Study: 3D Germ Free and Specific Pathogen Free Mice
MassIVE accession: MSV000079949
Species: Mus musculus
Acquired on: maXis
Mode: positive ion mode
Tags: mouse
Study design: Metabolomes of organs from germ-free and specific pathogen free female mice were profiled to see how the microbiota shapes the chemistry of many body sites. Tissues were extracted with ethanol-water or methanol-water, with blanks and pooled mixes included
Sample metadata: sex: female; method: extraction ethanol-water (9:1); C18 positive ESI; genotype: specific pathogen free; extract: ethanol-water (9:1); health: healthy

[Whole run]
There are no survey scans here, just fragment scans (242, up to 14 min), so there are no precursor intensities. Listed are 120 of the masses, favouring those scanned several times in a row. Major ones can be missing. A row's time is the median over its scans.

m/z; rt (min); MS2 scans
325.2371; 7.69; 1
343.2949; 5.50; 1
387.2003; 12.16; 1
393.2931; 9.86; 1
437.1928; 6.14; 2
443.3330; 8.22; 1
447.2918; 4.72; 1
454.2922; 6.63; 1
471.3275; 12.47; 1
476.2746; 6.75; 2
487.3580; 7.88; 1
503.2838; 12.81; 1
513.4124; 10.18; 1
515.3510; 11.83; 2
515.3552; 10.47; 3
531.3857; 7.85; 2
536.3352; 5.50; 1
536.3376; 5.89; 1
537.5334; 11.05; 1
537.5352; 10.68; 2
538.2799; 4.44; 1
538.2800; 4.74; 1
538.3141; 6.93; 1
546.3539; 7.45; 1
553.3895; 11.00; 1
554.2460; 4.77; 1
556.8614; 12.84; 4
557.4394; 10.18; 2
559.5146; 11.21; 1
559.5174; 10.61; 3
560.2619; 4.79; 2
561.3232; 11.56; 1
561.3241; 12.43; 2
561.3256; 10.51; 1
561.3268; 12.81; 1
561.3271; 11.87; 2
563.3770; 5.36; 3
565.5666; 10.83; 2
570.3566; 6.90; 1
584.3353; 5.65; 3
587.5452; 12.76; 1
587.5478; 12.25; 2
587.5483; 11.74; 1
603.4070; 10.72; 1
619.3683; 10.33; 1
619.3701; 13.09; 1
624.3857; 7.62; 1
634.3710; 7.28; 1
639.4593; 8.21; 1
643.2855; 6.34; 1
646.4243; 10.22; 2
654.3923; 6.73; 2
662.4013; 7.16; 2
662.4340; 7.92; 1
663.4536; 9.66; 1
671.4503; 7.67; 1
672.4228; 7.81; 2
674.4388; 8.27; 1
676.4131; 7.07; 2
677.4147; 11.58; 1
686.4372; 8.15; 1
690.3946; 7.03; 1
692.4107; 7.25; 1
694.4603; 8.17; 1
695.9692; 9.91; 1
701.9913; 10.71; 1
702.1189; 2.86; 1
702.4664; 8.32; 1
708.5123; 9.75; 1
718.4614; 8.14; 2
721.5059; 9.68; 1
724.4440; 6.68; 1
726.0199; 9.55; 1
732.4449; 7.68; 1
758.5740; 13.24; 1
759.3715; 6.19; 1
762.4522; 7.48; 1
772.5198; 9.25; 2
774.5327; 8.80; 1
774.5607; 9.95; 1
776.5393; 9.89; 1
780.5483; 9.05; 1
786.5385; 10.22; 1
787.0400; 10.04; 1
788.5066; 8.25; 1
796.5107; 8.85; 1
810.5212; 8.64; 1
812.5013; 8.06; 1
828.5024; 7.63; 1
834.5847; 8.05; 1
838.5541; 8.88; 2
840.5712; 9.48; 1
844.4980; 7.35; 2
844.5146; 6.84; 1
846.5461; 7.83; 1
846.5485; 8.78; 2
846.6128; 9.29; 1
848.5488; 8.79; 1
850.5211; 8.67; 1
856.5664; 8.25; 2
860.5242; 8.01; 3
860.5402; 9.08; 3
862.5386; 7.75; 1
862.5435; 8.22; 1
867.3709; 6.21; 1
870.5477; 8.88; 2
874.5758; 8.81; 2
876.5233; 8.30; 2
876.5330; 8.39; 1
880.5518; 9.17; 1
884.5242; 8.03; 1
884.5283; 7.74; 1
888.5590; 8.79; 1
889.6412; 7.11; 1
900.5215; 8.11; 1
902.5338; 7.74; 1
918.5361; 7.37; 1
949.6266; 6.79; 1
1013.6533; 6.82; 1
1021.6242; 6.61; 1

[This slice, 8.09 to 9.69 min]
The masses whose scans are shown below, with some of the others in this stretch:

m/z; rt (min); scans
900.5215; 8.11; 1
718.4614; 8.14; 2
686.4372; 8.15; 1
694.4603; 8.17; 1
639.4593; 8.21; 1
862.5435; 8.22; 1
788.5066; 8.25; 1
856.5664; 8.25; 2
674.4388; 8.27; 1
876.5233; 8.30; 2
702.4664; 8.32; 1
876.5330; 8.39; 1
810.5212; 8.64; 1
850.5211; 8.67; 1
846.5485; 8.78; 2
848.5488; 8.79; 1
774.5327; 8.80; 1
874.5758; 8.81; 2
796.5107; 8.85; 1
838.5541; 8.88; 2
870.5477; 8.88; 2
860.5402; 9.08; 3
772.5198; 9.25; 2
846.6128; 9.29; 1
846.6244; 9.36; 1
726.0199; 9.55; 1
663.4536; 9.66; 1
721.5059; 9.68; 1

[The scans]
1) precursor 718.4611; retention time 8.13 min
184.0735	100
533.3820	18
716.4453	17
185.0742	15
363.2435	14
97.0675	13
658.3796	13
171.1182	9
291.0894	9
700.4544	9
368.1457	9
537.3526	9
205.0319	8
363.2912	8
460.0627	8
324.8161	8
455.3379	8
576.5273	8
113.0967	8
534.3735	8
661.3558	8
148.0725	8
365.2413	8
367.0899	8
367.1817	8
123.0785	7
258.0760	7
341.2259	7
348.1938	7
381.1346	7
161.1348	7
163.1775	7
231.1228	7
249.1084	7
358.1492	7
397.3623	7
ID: Tentatively the lipid PS 31:2 (C37H68NO10P, [M+H]+). A better scan would help confirm this.
Peak assignments: m/z 113.0967 C7H13O+; m/z 231.1228 C11H19O5+; m/z 258.0760 C14H12NO4+; m/z 363.2912 C23H39O3+; m/z 368.1457 C14H27NO8P+; m/z 455.3379 C26H47O6+; m/z 533.3820 C32H53O6+; m/z 537.3526 C27H54O8P+; m/z 700.4544 C37H67NO9P+ (loss of H2O)

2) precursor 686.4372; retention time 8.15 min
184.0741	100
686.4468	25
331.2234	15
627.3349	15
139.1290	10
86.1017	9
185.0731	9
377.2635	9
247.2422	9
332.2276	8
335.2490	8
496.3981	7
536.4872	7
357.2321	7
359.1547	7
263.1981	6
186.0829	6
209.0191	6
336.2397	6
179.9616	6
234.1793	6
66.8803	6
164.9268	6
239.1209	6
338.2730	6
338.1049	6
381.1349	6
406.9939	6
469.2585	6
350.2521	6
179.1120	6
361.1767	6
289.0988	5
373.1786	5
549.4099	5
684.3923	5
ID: Tentatively the lipid PS O-30:4 (C36H64NO9P, [M+H]+). A better scan would help confirm this.
Peak assignments: m/z 247.2422 C18H31+; m/z 289.0988 C16H18O3P+; m/z 336.2397 C16H34NO6+; m/z 350.2521 C17H36NO6+; m/z 361.1767 C17H30O6P+; m/z 496.3981 C29H54NO5+; m/z 549.4099 C33H58O4P+; m/z 686.4468 precursor

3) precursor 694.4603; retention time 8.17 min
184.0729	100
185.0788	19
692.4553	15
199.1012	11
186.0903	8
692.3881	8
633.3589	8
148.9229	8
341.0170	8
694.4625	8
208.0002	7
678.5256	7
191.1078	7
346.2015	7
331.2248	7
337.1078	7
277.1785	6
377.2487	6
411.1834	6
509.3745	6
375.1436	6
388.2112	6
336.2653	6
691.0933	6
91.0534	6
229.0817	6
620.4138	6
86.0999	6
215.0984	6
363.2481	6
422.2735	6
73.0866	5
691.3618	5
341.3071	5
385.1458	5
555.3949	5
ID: Tentatively the lipid PS 29:0 (C35H68NO10P, [M+H]+). A better scan would help confirm this.
Peak assignments: m/z 91.0534 C7H7+; m/z 186.0903 C12H12NO+; m/z 191.1078 C12H15O2+; m/z 208.0002 C5H7NO6P+; m/z 277.1785 C17H25O3+; m/z 331.2248 C21H31O3+; m/z 336.2653 C17H39NO3P+; m/z 346.2015 C20H28NO4+; m/z 377.2487 C26H33O2+; m/z 388.2112 C15H35NO8P+

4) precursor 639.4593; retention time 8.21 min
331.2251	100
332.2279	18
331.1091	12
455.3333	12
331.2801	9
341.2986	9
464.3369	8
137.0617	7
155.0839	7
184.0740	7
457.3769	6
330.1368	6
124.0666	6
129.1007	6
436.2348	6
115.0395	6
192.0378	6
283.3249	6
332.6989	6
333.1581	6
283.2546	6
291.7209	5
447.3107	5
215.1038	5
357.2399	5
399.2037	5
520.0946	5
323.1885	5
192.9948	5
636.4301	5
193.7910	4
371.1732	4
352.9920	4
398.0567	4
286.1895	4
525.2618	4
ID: Tentative composition C38H64NaO6+. A better scan would help confirm this.
Peak assignments: m/z 115.0395 C5H7O3+; m/z 215.1038 C12H16NaO2+; m/z 357.2399 C21H34NaO3+; m/z 455.3333 C24H48NaO6+

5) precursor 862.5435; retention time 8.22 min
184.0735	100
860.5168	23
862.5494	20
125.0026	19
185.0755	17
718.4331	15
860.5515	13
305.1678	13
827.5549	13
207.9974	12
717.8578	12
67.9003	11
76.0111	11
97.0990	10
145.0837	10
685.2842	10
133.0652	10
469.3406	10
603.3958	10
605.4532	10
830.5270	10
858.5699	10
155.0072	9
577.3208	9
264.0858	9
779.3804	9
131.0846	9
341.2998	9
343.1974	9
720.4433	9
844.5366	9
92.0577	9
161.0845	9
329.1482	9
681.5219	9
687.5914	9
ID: Tentative composition C44H81NO13P+.

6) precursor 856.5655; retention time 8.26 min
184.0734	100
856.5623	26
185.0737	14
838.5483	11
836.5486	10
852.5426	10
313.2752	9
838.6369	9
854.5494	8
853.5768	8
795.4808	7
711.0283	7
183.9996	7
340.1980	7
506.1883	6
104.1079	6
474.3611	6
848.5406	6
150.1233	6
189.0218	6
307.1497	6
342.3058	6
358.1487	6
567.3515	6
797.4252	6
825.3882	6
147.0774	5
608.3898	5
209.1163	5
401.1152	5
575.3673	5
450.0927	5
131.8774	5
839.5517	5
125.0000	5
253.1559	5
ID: Tentative composition C46H83NO11P+.
Peak assignments: m/z 104.1079 C5H14NO+; m/z 125.0000 C2H6O4P+; m/z 183.9996 C3H7NO6P+; m/z 209.1163 C12H17O3+; m/z 253.1559 C11H26O4P+; m/z 307.1497 C24H19+; m/z 313.2752 C19H37O3+; m/z 340.1980 C14H30NO8+; m/z 358.1487 C16H24NO8+; m/z 608.3898 C30H59NO9P+; m/z 856.5623 precursor

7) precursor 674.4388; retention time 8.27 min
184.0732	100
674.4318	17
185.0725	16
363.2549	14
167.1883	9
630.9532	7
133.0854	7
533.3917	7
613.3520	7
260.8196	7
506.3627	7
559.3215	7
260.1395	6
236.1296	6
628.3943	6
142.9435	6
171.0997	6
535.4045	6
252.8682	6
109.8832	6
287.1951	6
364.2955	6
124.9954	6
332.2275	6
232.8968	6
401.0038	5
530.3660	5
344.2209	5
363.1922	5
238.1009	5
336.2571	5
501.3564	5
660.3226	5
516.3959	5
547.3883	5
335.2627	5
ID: Tentative composition C35H65NO9P+.
Peak assignments: m/z 260.1395 C12H23NO3P+; m/z 363.1922 C17H32O6P+; m/z 364.2955 C19H43NO3P+; m/z 501.3564 C24H54O8P+; m/z 547.3883 C33H56O4P+; m/z 628.3943 C33H59NO8P+ (loss of C2H6O); m/z 674.4318 precursor

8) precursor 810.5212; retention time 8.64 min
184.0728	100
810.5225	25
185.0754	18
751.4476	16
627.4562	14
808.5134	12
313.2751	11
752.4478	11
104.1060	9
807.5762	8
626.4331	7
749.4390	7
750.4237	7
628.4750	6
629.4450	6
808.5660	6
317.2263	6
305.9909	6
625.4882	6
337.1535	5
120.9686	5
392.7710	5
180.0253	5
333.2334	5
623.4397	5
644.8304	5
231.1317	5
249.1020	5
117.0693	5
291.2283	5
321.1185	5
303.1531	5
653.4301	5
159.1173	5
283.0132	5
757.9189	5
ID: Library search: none. Formula: undetermined. Mass differences fit C3H9N to 751.4476. Low-mass fragments fit 117.0693 C9H9+, 104.1060 C5H14NO+.

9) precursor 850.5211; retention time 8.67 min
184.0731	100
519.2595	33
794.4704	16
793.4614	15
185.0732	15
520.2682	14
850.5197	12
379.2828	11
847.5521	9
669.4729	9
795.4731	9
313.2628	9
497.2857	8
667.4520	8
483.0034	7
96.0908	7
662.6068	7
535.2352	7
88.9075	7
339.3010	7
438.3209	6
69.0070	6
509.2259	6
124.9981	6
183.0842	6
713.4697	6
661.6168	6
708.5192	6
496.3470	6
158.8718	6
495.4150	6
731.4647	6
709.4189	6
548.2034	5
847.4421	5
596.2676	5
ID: Tentative composition C46H77NO11P+.
Peak assignments: m/z 379.2828 C23H39O4+; m/z 438.3209 C25H44NO5+; m/z 495.4150 C27H60O5P+; m/z 497.2857 C23H46O9P+; m/z 520.2682 C24H43NO9P+; m/z 731.4647 C42H68O8P+; m/z 793.4614 C43H70O11P+ (loss of C3H7N); m/z 794.4704 C43H71O11P+•; m/z 850.5197 precursor

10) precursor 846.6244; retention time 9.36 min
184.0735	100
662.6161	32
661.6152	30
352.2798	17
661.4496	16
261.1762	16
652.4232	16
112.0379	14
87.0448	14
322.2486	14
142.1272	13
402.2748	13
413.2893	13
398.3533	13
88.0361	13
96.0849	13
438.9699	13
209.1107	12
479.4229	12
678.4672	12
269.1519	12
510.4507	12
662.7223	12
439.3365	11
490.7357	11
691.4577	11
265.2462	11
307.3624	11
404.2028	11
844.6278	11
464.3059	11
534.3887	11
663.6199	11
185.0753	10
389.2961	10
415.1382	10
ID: PS 40:1, C46H88NO10P, [M+H]+; phosphatidylserine by its class-specific fragments. Only the total of carbons and double bonds is known.
Peak assignments: m/z 87.0448 C4H7O2+; m/z 269.1519 C11H26O5P+; m/z 322.2486 C16H37NO3P+; m/z 402.2748 C21H41NO4P+; m/z 413.2893 C23H41O6+; m/z 439.3365 C33H43+; m/z 479.4229 C27H60O4P+; m/z 510.4507 C31H60NO4+; m/z 534.3887 C28H57NO6P+; m/z 661.6152 C43H81O4+; m/z 678.4672 C35H69NO9P+; m/z 691.4577 C36H68O10P+

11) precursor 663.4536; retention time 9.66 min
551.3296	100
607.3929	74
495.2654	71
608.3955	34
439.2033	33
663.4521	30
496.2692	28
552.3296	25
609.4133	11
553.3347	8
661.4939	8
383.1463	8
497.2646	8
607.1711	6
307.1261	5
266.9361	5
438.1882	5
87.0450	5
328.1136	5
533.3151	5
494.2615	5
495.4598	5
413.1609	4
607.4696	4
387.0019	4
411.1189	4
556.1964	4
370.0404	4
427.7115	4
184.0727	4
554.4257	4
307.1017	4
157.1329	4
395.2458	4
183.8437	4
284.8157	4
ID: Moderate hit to Tris(2,4-di-tert-butylphenyl)phosphate, CC(C)(C)c1ccc(OP(=O)(Oc2ccc(C(C)(C)C)cc2C(C)(C)C)Oc2ccc(C(C)(C)C)cc2C(C)(C)C)c(C(C)(C)C)c1; C42H63O4P as [M+H]+. The formula is firmer than the structure.
Peak assignments: m/z 439.2033 C26H32O4P+; m/z 495.2654 C30H40O4P+; m/z 551.3296 C34H48O4P+; m/z 607.3929 C38H56O4P+ (loss of C4H8); m/z 663.4521 precursor

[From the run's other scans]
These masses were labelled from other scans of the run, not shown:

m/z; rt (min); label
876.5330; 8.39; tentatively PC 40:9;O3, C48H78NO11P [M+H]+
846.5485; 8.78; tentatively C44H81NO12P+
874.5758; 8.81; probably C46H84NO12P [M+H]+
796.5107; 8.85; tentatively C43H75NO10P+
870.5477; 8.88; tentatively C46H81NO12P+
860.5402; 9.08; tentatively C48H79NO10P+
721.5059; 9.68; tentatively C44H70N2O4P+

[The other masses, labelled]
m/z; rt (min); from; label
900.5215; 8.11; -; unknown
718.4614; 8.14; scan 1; tentatively PS 31:2, C37H68NO10P [M+H]+
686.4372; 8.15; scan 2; tentatively PS O-30:4, C36H64NO9P [M+H]+
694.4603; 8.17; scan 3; tentatively PS 29:0, C35H68NO10P [M+H]+
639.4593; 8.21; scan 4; tentatively C38H64NaO6+
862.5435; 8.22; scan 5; tentatively C44H81NO13P+
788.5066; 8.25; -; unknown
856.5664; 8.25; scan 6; tentatively C46H83NO11P+
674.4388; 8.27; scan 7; tentatively C35H65NO9P+
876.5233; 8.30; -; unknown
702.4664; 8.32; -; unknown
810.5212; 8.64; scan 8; unknown
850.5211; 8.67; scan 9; tentatively C46H77NO11P+
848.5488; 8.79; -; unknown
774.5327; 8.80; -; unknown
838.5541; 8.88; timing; probably [M+H-2H2O]+ of the molecule that gives 874.5758 (C46H84NO12P)
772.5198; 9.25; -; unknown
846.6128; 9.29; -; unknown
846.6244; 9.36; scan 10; PS 40:1, C46H88NO10P [M+H]+
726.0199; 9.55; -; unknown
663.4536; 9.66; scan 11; tentatively Tris(2,4-di-tert-butylphenyl)phosphate or an isomer, C42H63O4P [M+H]+, usually a lab contaminant

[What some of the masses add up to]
- At 8.81 min, 2 masses probably come from one molecule, C46H84NO12P: 874.5758 [M+H]+ and 838.5541 [M+H-2H2O]+.